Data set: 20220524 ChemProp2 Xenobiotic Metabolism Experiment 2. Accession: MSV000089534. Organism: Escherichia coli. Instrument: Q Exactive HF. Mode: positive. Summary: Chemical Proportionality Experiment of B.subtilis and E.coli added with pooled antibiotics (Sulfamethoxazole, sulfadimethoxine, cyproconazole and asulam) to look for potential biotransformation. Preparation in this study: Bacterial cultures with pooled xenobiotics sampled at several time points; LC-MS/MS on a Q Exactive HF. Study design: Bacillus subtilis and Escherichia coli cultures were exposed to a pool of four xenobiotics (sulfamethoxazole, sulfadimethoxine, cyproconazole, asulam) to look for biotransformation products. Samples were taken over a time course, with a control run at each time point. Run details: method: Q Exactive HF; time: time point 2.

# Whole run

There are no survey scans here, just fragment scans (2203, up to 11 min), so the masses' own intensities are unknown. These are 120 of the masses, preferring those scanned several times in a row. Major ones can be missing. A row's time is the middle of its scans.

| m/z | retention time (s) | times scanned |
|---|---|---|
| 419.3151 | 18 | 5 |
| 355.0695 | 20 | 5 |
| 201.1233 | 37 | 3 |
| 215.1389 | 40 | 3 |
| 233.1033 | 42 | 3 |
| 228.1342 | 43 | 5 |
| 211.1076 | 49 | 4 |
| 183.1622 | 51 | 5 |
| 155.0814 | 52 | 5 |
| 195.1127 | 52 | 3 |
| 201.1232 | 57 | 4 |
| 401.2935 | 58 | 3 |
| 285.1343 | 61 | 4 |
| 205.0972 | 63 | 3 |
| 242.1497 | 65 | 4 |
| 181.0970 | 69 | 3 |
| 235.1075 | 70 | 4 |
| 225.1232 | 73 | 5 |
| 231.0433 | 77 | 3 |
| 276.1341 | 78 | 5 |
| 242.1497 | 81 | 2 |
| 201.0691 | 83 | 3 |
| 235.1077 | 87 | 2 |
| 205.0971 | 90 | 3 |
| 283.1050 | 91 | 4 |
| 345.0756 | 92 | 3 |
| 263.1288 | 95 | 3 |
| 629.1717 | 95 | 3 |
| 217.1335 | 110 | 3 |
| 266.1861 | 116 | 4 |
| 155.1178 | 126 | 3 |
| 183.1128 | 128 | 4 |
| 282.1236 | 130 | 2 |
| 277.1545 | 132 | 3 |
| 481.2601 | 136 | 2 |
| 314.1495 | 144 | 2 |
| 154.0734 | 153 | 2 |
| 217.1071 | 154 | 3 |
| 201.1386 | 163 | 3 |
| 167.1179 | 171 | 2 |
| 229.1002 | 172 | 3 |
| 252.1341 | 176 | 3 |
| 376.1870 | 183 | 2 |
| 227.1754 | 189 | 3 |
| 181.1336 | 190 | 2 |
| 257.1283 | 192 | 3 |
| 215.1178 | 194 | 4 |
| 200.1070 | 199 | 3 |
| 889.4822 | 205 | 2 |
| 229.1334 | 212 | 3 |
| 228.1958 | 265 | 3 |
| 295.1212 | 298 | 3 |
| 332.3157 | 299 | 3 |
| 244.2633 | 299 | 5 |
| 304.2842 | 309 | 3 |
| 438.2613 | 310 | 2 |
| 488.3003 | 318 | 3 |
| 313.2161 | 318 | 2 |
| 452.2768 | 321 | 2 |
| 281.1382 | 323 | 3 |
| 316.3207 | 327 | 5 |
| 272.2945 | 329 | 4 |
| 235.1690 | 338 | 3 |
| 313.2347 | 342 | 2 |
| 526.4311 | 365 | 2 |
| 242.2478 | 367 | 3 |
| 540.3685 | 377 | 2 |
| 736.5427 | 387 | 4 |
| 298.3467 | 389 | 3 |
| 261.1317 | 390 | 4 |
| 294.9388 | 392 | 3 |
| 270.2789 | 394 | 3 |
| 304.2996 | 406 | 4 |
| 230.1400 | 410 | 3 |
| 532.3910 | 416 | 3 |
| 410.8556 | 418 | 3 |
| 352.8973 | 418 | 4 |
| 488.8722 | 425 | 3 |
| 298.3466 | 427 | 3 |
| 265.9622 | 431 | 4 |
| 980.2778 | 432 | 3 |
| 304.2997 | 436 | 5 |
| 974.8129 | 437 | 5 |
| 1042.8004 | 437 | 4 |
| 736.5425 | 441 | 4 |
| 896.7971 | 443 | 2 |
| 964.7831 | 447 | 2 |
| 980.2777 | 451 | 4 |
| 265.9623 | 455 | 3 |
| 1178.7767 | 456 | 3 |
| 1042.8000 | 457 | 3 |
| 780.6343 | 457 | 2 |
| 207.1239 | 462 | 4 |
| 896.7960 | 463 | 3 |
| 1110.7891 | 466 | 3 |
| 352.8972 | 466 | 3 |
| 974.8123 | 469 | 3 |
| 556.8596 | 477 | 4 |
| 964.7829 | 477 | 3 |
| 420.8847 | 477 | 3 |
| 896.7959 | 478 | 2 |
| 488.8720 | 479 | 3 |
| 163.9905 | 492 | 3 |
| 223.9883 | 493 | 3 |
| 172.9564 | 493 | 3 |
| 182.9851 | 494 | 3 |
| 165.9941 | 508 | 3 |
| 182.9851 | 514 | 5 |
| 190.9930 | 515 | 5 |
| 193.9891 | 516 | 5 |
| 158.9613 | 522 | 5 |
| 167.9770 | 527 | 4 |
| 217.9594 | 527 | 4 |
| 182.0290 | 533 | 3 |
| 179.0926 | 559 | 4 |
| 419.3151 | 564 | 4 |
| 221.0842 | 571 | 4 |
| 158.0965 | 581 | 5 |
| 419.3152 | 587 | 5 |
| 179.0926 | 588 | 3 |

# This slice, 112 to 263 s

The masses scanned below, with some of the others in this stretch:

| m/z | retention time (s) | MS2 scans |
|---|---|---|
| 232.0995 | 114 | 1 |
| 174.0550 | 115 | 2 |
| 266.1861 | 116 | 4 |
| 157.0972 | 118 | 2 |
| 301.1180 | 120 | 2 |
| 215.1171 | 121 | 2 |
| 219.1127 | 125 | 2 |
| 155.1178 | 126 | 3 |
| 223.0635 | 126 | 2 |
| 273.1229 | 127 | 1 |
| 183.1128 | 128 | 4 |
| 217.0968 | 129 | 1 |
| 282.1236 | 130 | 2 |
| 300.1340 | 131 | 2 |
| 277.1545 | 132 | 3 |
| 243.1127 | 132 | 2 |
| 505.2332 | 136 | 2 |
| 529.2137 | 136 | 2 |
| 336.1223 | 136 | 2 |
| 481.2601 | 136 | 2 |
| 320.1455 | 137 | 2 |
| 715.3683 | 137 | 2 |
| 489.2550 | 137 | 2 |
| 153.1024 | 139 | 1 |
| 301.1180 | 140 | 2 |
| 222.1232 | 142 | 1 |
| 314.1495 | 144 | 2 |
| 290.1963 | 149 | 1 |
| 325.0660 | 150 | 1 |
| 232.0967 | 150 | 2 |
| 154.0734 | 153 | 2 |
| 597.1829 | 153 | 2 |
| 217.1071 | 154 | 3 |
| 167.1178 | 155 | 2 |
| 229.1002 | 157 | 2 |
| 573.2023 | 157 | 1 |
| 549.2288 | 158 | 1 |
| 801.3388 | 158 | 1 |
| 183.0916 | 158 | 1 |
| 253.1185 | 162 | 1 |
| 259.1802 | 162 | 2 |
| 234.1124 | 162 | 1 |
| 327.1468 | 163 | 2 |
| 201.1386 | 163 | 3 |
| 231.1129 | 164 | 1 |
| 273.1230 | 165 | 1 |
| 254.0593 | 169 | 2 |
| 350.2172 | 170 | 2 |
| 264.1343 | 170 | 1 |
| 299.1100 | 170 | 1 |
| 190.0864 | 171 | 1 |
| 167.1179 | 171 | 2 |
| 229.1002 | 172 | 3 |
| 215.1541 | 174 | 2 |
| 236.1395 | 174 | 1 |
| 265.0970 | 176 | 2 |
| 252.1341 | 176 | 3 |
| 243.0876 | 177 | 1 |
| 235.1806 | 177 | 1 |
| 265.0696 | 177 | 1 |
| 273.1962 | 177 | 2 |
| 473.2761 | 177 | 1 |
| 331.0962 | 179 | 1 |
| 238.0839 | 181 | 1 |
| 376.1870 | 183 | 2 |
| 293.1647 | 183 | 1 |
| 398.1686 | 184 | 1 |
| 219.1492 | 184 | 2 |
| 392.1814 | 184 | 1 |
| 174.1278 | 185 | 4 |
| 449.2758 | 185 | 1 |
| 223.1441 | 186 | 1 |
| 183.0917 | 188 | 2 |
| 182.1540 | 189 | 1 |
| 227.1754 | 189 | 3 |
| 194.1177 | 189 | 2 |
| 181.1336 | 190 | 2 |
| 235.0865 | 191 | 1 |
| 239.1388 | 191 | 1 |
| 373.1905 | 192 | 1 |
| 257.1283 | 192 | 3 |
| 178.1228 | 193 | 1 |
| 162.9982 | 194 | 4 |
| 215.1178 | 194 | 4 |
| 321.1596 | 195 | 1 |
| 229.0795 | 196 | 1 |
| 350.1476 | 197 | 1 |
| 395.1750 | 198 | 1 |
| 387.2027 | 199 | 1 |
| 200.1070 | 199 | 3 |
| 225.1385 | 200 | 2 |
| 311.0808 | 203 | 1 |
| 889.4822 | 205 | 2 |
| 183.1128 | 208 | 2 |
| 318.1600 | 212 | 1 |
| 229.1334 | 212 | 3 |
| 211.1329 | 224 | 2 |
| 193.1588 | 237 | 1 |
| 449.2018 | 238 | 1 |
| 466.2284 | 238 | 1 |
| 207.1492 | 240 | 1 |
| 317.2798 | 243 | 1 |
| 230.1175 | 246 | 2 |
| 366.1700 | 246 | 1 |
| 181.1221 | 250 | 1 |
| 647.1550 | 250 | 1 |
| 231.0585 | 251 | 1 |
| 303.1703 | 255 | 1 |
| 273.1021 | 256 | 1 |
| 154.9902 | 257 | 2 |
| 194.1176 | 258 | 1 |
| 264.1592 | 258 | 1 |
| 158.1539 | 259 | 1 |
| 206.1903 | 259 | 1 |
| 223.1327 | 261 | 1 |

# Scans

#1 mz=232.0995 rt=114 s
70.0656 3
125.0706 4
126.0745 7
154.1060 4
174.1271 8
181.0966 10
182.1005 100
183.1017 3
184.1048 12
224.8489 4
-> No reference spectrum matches. Tentative formulas, best first: C10H18NO3S+ 0.21.

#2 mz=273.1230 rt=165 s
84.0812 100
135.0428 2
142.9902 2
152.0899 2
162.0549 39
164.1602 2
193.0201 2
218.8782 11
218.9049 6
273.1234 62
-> Ion C15H17N2O3+, likely [M+H]+ of C15H16N2O3; structure open.
Peak formulas, by exact mass: 273.1234: C15H17N2O3+ (precursor); 162.0549: C9H8NO2+; 84.0812: C5H10N+

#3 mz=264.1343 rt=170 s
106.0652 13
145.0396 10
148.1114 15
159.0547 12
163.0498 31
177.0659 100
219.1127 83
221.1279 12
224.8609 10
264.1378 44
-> Ion formula probably C13H18N3O3+.
Peak formulas, by exact mass: 221.1279: C12H17N2O2+ loss of HNCO; 219.1127: C12H15N2O2+ loss of CH3NO; 177.0659: C9H9N2O2+ loss of C4H9NO; 163.0498: C8H7N2O2+; 159.0547: C9H7N2O+; 148.1114: C10H14N+; 145.0396: C8H5N2O+; 106.0652: C7H8N+

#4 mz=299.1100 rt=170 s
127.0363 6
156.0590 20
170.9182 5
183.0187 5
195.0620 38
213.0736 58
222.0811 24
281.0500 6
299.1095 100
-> Tentatively 3R-[3R-(3R-Hydroxybutyryloxy)-butyryloxy)buteric acid, CC(O)CC(=O)OC(C)CC(=O)OC(C)CC(=O)O (C12H20O7, [M+Na]+). A better scan would help confirm this.
Peak formulas, by exact mass: 299.1095: C12H20NaO7+ (precursor); 213.0736: C8H14NaO5+ loss of C4H6O2; 195.0620: C8H12NaO4+; 127.0363: C4H8NaO3+
Chance of each structure for C12H20O7 [M+Na]+: 3R-[3R-(3R-Hydroxybutyryloxy)-butyryloxy)buteric acid, CC(O)CC(=O)OC(C)CC(=O)OC(C)CC(=O)O (0.65); other (0.35)

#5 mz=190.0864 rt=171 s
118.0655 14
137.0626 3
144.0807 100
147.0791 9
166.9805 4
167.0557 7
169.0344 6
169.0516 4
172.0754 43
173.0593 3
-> Tentatively 2-hydroxy-1-(1H-indol-3-yl)propan-1-one, CC(O)C(=O)c1c[nH]c2ccccc12 (C11H11NO2, [M+H]+).
Peak formulas, by exact mass: 172.0754: C11H10NO+ loss of H2O; 144.0807: C10H10N+ loss of CH2O2; 118.0655: C8H8N+ loss of C3H4O2
Chance of each structure for C11H11NO2 [M+H]+: 2-hydroxy-1-(1H-indol-3-yl)propan-1-one, CC(O)C(=O)c1c[nH]c2ccccc12 (0.50); other (0.50)

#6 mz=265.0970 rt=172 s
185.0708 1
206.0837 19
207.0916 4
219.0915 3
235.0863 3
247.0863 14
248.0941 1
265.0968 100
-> [M+H]+ of C16H12N2O2, probably Perlolyrine, OCc1ccc(-c2nccc3c2[nH]c2ccccc23)o1.
Peak formulas, by exact mass: 265.0968: C16H13N2O2+ (precursor); 247.0863: C16H11N2O+ loss of H2O; 235.0863: C15H11N2O+ loss of CH2O; 219.0915: C15H11N2+ loss of CH2O2; 207.0916: C14H11N2+ loss of C2H2O2; 206.0837: C14H10N2+•; 185.0708: C11H9N2O+ loss of C5H4O
Chance of each structure for C16H12N2O2 [M+H]+: Perlolyrine, OCc1ccc(-c2nccc3c2[nH]c2ccccc23)o1 (0.74); other (0.26)

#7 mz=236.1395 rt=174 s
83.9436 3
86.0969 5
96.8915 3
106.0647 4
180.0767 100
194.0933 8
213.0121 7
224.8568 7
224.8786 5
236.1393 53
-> Ion formula probably C12H18N3O2+. A better scan would help confirm this.
Peak formulas, by exact mass: 236.1393: C12H18N3O2+ (precursor); 194.0933: C9H12N3O2+ loss of C3H6; 180.0767: C8H10N3O2+ loss of C4H8; 86.0969: C5H12N+

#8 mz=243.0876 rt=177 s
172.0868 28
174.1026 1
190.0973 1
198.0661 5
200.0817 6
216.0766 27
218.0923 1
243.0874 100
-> [M+H]+, C12H10N4O2, Cc1cc2nc3[nH]c(=O)[nH]c(=O)c3nc2cc1C, lumichrome [level 2] Regioisomers cannot be ruled out by MS2.
Peak formulas, by exact mass: 243.0874: C12H11N4O2+ (precursor); 216.0766: C11H10N3O2+ loss of HCN; 200.0817: C11H10N3O+ loss of HNCO; 198.0661: C11H8N3O+ loss of CH3NO; 172.0868: C10H10N3+ loss of C2HNO2

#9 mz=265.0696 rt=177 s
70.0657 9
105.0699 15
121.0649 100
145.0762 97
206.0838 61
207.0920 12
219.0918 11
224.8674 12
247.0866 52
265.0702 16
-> Appears at about the same time as scan 8, and together they fit one molecule, C12H10N4O2, as [M+H]+ there and [M+Na]+ here. [M+Na]+ of C12H10N4O2, probably lumichrome, Cc1cc2nc3[nH]c(=O)[nH]c(=O)c3nc2cc1C. Class: Pteridines and derivatives. Another ion of the same compound would help confirm this.
Peak formulas, by exact mass: 265.0702: C12H10N4NaO2+ (precursor); 145.0762: C9H9N2+; 121.0649: C8H9O+; 105.0699: C8H9+

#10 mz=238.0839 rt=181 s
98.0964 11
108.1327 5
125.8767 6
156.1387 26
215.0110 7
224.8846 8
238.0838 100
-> The ion is C13H13NNaO2+. Another ion of the same compound would help confirm this.

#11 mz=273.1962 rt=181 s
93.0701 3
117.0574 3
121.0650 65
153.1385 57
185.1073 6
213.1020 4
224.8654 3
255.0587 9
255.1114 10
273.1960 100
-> Ion formula probably C17H25N2O+.
Peak formulas, by exact mass: 273.1960: C17H25N2O+ (precursor); 185.1073: C12H13N2+ loss of C5H12O; 153.1385: C9H17N2+; 121.0650: C8H9O+; 93.0701: C7H9+

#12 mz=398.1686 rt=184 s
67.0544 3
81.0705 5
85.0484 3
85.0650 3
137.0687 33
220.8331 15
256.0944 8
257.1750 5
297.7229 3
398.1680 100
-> Ion formula probably C19H25N3NaO5+. A better scan would help confirm this.
Peak formulas, by exact mass: 398.1680: C19H25N3NaO5+ (precursor); 256.0944: C13H15NNaO3+; 137.0687: C5H10N2NaO+; 85.0650: C5H9O+; 81.0705: C6H9+; 67.0544: C5H7+

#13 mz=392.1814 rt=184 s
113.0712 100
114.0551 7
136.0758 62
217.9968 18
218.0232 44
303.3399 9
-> Ion formula probably C19H26N3O6+.
Peak formulas, by exact mass: 136.0758: C8H10NO+; 114.0551: C5H8NO2+; 113.0712: C5H9N2O+

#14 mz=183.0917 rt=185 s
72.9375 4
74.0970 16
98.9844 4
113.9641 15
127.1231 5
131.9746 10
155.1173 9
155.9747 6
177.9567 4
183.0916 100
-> The ion is C12H11N2+. Another ion of the same compound would help confirm this.

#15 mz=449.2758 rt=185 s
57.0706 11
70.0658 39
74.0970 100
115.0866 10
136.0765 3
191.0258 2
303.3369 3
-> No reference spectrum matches. Formula: undetermined. Small ions: 115.0866 C5H11N2O+, 74.0970 C4H12N+.

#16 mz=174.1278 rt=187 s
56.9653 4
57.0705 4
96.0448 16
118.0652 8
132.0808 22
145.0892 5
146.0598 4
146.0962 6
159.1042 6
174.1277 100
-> [M+H]+ of C12H15N, probably 2,2,4-Trimethyl-1,2-dihydroquinoline, CC1=CC(C)(C)Nc2ccccc21.
Peak formulas, by exact mass: 174.1277: C12H16N+ (precursor); 159.1042: C11H13N+•; 146.0962: C10H12N+ loss of C2H4; 145.0892: C10H11N+•; 132.0808: C9H10N+ loss of C3H6; 118.0652: C8H8N+ loss of C4H8; 57.0705: C4H9+
Chance of each structure for C12H15N [M+H]+: 2,2,4-Trimethyl-1,2-dihydroquinoline, CC1=CC(C)(C)Nc2ccccc21 (0.71); other (0.29)

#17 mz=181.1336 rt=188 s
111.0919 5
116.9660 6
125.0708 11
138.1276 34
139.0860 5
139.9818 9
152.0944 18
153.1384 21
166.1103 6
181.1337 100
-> Ion formula probably C10H17N2O+.
Peak formulas, by exact mass: 181.1337: C10H17N2O+ (precursor); 166.1103: C9H14N2O+•; 153.1384: C9H17N2+ loss of CO; 152.0944: C8H12N2O+•; 139.0860: C7H11N2O+ loss of C3H6; 138.1276: C9H16N+ loss of HNCO; 125.0708: C6H9N2O+ loss of C4H8; 111.0919: C6H11N2+ loss of C4H6O

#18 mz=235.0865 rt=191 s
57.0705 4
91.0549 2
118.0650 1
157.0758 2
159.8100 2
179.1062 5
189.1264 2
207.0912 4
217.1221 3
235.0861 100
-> Ion formula probably C15H11N2O+. A better scan would help confirm this.

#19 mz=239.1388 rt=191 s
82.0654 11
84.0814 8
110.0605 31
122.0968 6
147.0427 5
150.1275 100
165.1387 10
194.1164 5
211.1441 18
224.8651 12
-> Ion formula probably C12H19N2O3+.
Peak formulas, by exact mass: 211.1441: C11H19N2O2+ loss of CO; 165.1387: C10H17N2+ loss of C2H2O3; 150.1275: C10H16N+ loss of C2H3NO3; 122.0968: C8H12N+; 110.0605: C6H8NO+; 84.0814: C5H10N+; 82.0654: C5H8N+

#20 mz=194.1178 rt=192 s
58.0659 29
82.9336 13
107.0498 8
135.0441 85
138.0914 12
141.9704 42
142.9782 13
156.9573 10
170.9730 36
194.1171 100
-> The ion is C11H16NO2+. A better scan would help confirm this.
Peak formulas, by exact mass: 194.1171: C11H16NO2+ (precursor); 138.0914: C8H12NO+ loss of C3H4O; 135.0441: C8H7O2+ loss of C3H9N; 107.0498: C7H7O+ loss of C4H9NO; 58.0659: C3H8N+

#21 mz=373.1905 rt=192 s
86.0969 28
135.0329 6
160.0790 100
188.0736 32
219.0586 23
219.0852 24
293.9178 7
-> Ion formula probably C24H25N2O2+. Another ion of the same compound would help confirm this. Some main peaks are unassigned, so the spectrum may be mixed.

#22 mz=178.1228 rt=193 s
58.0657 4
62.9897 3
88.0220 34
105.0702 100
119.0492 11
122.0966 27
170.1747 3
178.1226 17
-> [M+H]+ of C11H15NO, probably N-Phenethylpropionamide, CCC(=O)NCCc1ccccc1. Class: Benzene and substituted derivatives.
Peak formulas, by exact mass: 178.1226: C11H16NO+ (precursor); 122.0966: C8H12N+ loss of C3H4O; 119.0492: C8H7O+ loss of C3H9N; 105.0702: C8H9+ loss of C3H7NO; 58.0657: C3H8N+
Chance of each structure for C11H15NO [M+H]+: N-Phenethylpropionamide, CCC(=O)NCCc1ccccc1 (0.76); other (0.24)

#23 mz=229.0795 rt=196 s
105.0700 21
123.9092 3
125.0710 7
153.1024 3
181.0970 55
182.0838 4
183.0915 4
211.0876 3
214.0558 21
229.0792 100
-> Ion formula probably C13H13N2S+. The call may need more than this one scan.

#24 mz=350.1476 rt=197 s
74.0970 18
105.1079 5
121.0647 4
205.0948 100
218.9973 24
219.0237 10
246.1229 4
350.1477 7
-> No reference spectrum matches. Tentative formulas, best first: C18H19F3N3O+ 0.19. Small ions: 74.0970 C4H12N+.

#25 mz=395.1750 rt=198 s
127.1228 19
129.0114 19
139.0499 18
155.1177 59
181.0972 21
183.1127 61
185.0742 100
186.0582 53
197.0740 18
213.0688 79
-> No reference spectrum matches. Formula: undetermined. Small ions: 155.1177 C8H15N2O+, 139.0499 C6H7N2O2+, 127.1228 C7H15N2+.

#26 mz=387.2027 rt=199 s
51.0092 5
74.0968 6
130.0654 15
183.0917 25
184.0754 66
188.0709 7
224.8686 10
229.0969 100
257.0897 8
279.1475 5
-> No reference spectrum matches. Tentative formulas, best first: C20H27N4O4+ 0.79. If right, neutral C20H26N4O4, [M+H]+. Under C20H27N4O4+: assigned ions: 229.0969 C13H13N2O2+, 188.0709 C11H10NO2+, 184.0754 C12H10NO+, 183.0917 C12H11N2+, 130.0654 C9H8N+, 74.0968 C4H12N+.

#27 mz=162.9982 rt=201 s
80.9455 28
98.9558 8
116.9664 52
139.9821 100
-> Reads as inorganic or metal-containing ion.

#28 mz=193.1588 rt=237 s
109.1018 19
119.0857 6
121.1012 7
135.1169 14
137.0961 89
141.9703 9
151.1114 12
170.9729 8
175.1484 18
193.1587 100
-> Ion C13H21O+, likely [M+H]+ of C13H20O; structure open.
Peak formulas, by exact mass: 193.1587: C13H21O+ (precursor); 175.1484: C13H19+ loss of H2O; 151.1114: C10H15O+ loss of C3H6; 137.0961: C9H13O+ loss of C4H8; 135.1169: C10H15+ loss of C3H6O; 121.1012: C9H13+ loss of C4H8O; 119.0857: C9H11+ loss of C4H10O; 109.1018: C8H13+ loss of C5H8O
Chance of each structure for C13H20O [M+H]+: Ionone, CC(=O)C=CC1C(C)=CCCC1(C)C (0.42); 3,5,5-trimethyl-6-(2-methylprop-1-enyl)cyclohex-3-en-1-one, CC(C)=CC1C(=O)CC(C)=CC1(C)C (0.04); other (0.54)

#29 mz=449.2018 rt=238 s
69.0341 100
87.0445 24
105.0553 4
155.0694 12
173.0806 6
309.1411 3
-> [M+H]+ of C20H32O11, probably CC(O)CC(=O)OC(C)CC(=O)OC(C)CC(=O)OC(C)CC(=O)OC(C)CC(=O)O.
Peak formulas, by exact mass: 173.0806: C8H13O4+; 155.0694: C8H11O3+; 105.0553: C4H9O3+; 87.0445: C4H7O2+; 69.0341: C4H5O+
Chance of each structure for C20H32O11 [M+H]+: CC(O)CC(=O)OC(C)CC(=O)OC(C)CC(=O)OC(C)CC(=O)OC(C)CC(=O)O (0.77); other (0.23)

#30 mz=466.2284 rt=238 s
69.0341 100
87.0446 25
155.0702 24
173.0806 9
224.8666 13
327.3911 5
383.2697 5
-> Comes out with scan 29, and the two masses fit one molecule, C20H32O11, as [M+H]+ there and [M+NH4]+ here. Tentatively CC(O)CC(=O)OC(C)CC(=O)OC(C)CC(=O)OC(C)CC(=O)OC(C)CC(=O)O (C20H32O11, [M+NH4]+). Class: Carboxylic acids and derivatives.
Peak formulas, by exact mass: 173.0806: C8H13O4+; 155.0702: C8H11O3+; 87.0446: C4H7O2+; 69.0341: C4H5O+
Chance of each structure for C20H32O11 [M+NH4]+: CC(O)CC(=O)OC(C)CC(=O)OC(C)CC(=O)OC(C)CC(=O)OC(C)CC(=O)O (0.65); other (0.35)

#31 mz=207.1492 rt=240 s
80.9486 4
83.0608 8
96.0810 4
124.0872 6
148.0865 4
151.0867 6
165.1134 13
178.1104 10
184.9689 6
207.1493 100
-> Ion formula probably C12H19N2O+.

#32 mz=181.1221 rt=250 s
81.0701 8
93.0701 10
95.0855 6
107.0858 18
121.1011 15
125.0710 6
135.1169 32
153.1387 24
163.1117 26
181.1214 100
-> Tentatively Dihydroactinidiolide, CC1(C)CCCC2(C)OC(=O)C=C12 (C11H16O2, [M+H]+). Class: Benzofurans.
Peak formulas, by exact mass: 181.1214: C11H17O2+ (precursor); 163.1117: C11H15O+ loss of H2O; 135.1169: C10H15+ loss of CH2O2; 121.1011: C9H13+ loss of C2H4O2; 107.0858: C8H11+ loss of C3H6O2; 95.0855: C7H11+ loss of C4H6O2; 93.0701: C7H9+ loss of C4H8O2; 81.0701: C6H9+
Chance of each structure for C11H16O2 [M+H]+: Dihydroactinidiolide, CC1(C)CCCC2(C)OC(=O)C=C12 (0.57); 2-(3,3-dimethyl-2-bicyclo[2.2.1]heptanylidene)acetic acid, CC1(C)C(=CC(=O)O)C2CCC1C2 (0.03); other (0.40)

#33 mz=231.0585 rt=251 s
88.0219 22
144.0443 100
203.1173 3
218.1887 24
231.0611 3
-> [M+H]+ of C12H10N2OS, probably 3-(4,5-dihydro-1,3-thiazole-2-carbonyl)-1H-indole, O=C(C1=NCCS1)c1c[nH]c2ccccc12. Class: Indoles and derivatives.
Peak formulas, by exact mass: 231.0611: C12H11N2OS+ (precursor); 144.0443: C9H6NO+ loss of C3H5NS; 88.0219: C3H6NS+
Chance of each structure for C12H10N2OS [M+H]+: 3-(4,5-dihydro-1,3-thiazole-2-carbonyl)-1H-indole, O=C(C1=NCCS1)c1c[nH]c2ccccc12 (0.70); other (0.30)

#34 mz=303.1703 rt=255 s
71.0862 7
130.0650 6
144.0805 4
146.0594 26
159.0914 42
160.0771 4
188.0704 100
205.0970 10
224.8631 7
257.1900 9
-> Ion C17H23N2O3+, likely [M+H]+ of C17H22N2O3; structure open. Class: Carboxylic acids and derivatives.
Peak formulas, by exact mass: 205.0970: C11H13N2O2+ loss of C6H10O; 188.0704: C11H10NO2+; 159.0914: C10H11N2+; 146.0594: C9H8NO+; 130.0650: C9H8N+; 71.0862: C5H11+
Chance of each structure for C17H22N2O3 [M+H]+: 2-(hexanoylamino)-3-(1H-indol-3-yl)propanoic acid, CCCCCC(=O)NC(Cc1c[nH]c2ccccc12)C(=O)O (in silico) (0.09); 3-(1H-indol-3-yl)-2-(3-methylpentanoylamino)propanoic acid, CCC(C)CC(=O)NC(Cc1c[nH]c2ccccc12)C(=O)O (0.08); CC(C)C(C)C(=O)NC(Cc1c[nH]c2ccccc12)C(=O)O (0.07); other (0.76)

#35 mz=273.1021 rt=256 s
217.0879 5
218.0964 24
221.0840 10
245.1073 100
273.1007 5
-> Ion C18H13N2O+, likely [M+H]+ of C18H12N2O; structure open.
Peak formulas, by exact mass: 273.1007: C18H13N2O+ (precursor); 245.1073: C17H13N2+ loss of CO; 221.0840: C15H11NO+•; 218.0964: C16H12N+ loss of C2HNO

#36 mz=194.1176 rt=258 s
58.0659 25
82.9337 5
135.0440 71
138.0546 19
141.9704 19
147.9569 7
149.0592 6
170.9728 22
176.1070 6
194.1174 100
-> Ion C11H16NO2+, likely [M+H]+ of C11H15NO2; structure open. A better scan would help confirm this.
Peak formulas, by exact mass: 194.1174: C11H16NO2+ (precursor); 176.1070: C11H14NO+ loss of H2O; 149.0592: C9H9O2+ loss of C2H7N; 138.0546: C7H8NO2+ loss of C4H8; 135.0440: C8H7O2+ loss of C3H9N; 58.0659: C3H8N+

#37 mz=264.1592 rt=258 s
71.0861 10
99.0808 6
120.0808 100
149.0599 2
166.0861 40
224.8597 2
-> Ion C15H22NO3+, likely [M+H]+ of C15H21NO3; structure open. Class: Carboxylic acids and derivatives.
Peak formulas, by exact mass: 166.0861: C9H12NO2+ loss of C6H10O; 120.0808: C8H10N+; 99.0808: C6H11O+; 71.0861: C5H11+
Chance of each structure for C15H21NO3 [M+H]+: Phe-C6:0, CCCCCC(=O)NC(Cc1ccccc1)C(=O)O (0.10); 2-(4-methylpentanoylamino)-3-phenylpropanoic acid, CC(C)CCC(=O)NC(Cc1ccccc1)C(=O)O (0.07); other (0.83)

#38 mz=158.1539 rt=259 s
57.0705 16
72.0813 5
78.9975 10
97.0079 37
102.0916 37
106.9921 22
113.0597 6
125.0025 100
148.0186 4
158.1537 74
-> Ion C9H20NO+, likely [M+H]+ of C9H19NO; structure open.

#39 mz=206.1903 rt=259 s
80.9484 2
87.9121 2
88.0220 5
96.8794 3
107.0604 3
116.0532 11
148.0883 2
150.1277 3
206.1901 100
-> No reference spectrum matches. Formula: undetermined. Precursor loses C4H8 to 150.1277. Small ions: 150.1277 C10H16N+.

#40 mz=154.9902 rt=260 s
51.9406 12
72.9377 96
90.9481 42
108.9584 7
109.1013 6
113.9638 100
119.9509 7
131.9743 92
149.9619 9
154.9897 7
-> Reads as inorganic or metal-containing ion.

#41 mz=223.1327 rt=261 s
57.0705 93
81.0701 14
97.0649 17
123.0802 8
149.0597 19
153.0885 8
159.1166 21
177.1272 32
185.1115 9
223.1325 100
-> Ion C13H19O3+, likely [M+H]+ of C13H18O3; structure open.
Peak formulas, by exact mass: 223.1325: C13H19O3+ (precursor); 177.1272: C12H17O+ loss of CH2O2; 159.1166: C12H15+ loss of CH2O2 + H2O; 149.0597: C9H9O2+ loss of C4H10O; 123.0802: C8H11O+; 97.0649: C6H9O+; 81.0701: C6H9+; 57.0705: C4H9+

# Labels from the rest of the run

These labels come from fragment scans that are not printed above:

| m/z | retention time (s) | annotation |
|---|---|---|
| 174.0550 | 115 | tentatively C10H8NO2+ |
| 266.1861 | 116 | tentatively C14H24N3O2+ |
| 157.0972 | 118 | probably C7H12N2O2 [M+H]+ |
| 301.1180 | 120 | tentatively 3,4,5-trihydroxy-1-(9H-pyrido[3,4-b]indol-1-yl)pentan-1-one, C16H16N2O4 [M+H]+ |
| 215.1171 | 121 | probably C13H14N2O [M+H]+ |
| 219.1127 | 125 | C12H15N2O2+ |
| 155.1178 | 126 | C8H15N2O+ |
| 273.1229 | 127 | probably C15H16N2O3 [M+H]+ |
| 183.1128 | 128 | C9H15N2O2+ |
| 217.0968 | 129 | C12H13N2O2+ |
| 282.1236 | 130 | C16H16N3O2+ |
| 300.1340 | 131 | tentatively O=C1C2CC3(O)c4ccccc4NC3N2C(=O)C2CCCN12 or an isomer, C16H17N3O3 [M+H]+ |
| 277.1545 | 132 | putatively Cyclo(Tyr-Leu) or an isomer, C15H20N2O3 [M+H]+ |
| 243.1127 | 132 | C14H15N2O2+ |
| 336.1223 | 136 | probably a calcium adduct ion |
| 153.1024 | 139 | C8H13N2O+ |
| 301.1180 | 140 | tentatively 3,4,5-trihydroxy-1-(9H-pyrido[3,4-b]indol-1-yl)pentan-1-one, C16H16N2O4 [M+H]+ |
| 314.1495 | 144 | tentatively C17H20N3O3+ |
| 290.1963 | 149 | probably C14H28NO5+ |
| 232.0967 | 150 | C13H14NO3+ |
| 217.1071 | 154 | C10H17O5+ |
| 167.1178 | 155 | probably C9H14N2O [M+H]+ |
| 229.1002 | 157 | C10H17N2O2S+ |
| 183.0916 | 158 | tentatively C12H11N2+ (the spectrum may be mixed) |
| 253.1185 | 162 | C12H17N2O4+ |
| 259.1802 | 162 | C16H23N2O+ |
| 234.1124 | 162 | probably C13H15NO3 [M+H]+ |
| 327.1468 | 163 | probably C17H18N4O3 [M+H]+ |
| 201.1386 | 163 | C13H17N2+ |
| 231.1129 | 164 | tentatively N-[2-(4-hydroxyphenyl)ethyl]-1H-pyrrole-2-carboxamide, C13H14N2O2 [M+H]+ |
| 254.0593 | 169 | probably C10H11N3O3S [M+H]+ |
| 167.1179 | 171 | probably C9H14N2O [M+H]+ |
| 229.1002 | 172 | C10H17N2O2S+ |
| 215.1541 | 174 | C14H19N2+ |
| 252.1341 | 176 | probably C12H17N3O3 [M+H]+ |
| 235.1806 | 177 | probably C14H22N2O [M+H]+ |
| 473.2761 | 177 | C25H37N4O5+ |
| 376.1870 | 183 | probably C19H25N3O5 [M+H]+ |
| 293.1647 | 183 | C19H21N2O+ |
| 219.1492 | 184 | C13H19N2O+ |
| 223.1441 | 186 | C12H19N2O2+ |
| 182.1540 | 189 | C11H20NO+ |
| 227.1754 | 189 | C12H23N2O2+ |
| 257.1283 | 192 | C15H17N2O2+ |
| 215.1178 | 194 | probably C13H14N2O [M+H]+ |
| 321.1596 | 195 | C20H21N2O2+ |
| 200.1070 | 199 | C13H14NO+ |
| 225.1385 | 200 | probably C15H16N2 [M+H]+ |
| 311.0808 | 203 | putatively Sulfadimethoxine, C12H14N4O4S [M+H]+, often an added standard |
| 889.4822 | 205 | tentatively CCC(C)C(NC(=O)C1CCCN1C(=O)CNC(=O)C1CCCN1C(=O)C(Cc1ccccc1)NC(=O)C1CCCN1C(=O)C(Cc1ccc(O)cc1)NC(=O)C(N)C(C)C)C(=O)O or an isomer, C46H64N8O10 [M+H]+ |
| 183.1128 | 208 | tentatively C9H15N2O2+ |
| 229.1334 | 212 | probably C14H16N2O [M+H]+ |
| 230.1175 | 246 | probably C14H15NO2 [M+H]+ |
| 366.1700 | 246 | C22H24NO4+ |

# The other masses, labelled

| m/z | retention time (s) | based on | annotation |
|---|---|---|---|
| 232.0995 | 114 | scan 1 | no label |
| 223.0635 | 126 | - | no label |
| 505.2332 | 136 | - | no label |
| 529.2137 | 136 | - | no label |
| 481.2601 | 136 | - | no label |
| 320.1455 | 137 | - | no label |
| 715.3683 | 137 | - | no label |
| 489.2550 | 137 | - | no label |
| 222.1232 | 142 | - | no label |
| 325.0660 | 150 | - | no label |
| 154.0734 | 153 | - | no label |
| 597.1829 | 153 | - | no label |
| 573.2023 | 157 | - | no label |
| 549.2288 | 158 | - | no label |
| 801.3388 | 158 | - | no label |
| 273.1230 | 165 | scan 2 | probably C15H16N2O3 [M+H]+ |
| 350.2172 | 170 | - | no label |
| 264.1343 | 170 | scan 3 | tentatively C13H18N3O3+ |
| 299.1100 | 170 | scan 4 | tentatively 3R-[3R-(3R-Hydroxybutyryloxy)-butyryloxy)buteric acid, C12H20O7 [M+Na]+ |
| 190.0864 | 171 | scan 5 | tentatively 2-hydroxy-1-(1H-indol-3-yl)propan-1-one, C11H11NO2 [M+H]+ |
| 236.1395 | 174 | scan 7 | tentatively C12H18N3O2+ |
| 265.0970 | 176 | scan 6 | likely Perlolyrine, C16H12N2O2 [M+H]+ |
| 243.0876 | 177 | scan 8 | putatively lumichrome, C12H10N4O2 [M+H]+ |
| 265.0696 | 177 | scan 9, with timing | probably [M+Na]+ of the molecule that gives 243.0876 (putatively lumichrome) |
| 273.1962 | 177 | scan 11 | tentatively C17H25N2O+ |
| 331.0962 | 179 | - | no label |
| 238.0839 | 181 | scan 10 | probably C13H13NNaO2+ |
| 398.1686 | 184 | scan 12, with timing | probably [M+Na]+ of the molecule that gives 376.1870 (C19H25N3O5) |
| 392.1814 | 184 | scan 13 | tentatively C19H26N3O6+ |
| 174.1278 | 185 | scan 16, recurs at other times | likely 2,2,4-Trimethyl-1,2-dihydroquinoline, C12H15N [M+H]+, usually a lab contaminant (perhaps background, or a peak's tail) |
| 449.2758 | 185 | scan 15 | no label |
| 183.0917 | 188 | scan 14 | probably C12H11N2+ |
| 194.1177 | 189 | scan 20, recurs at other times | probably C11H16NO2+ (perhaps background, or a peak's tail) |
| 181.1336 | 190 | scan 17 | tentatively C10H17N2O+ |
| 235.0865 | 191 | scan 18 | tentatively C15H11N2O+ |
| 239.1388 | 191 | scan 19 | tentatively C12H19N2O3+ |
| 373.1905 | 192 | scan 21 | tentatively C24H25N2O2+ (the spectrum may be mixed) |
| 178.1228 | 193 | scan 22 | likely N-Phenethylpropionamide, C11H15NO [M+H]+ |
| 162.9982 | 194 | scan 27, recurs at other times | probably an inorganic or metal-containing ion (perhaps background, or a peak's tail) |
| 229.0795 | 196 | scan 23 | tentatively C13H13N2S+ |
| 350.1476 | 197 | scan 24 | no label |
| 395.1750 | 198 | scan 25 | no label |
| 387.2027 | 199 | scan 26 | no label |
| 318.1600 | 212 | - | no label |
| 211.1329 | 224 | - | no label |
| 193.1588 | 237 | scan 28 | probably C13H20O [M+H]+ |
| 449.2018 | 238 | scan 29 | likely CC(O)CC(=O)OC(C)CC(=O)OC(C)CC(=O)OC(C)CC(=O)OC(C)CC(=O)O, C20H32O11 [M+H]+ |
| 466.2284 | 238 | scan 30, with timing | probably [M+NH4]+ of the molecule that gives 449.2018 (C20H32O11) |
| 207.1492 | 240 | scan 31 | tentatively C12H19N2O+ |
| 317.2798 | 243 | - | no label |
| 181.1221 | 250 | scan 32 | tentatively Dihydroactinidiolide, C11H16O2 [M+H]+ |
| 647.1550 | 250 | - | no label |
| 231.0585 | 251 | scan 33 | likely 3-(4,5-dihydro-1,3-thiazole-2-carbonyl)-1H-indole, C12H10N2OS [M+H]+ |
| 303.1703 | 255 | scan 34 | probably C17H22N2O3 [M+H]+ |
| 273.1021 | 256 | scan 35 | probably C18H12N2O [M+H]+ |
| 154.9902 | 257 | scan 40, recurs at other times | probably an inorganic or metal-containing ion (perhaps background, or a peak's tail) |
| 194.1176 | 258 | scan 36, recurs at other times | probably C11H15NO2 [M+H]+ (perhaps background, or a peak's tail) |
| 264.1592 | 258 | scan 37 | probably C15H21NO3 [M+H]+ |
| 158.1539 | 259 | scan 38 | probably C9H19NO [M+H]+ |
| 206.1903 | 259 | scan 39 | no label |
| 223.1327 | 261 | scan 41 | probably C13H18O3 [M+H]+ |

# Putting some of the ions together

- At 177 s, 2 masses probably come from one molecule, putatively lumichrome (C12H10N4O2): 243.0876 [M+H]+ and 265.0696 [M+Na]+.
- At 183 s, 2 masses probably come from one molecule, C19H25N3O5: 376.1870 [M+H]+ and 398.1686 [M+Na]+.
- At 238 s, 2 masses probably come from one molecule, likely CC(O)CC(=O)OC(C)CC(=O)OC(C)CC(=O)OC(C)CC(=O)OC(C)CC(=O)O (C20H32O11): 449.2018 [M+H]+ and 466.2284 [M+NH4]+.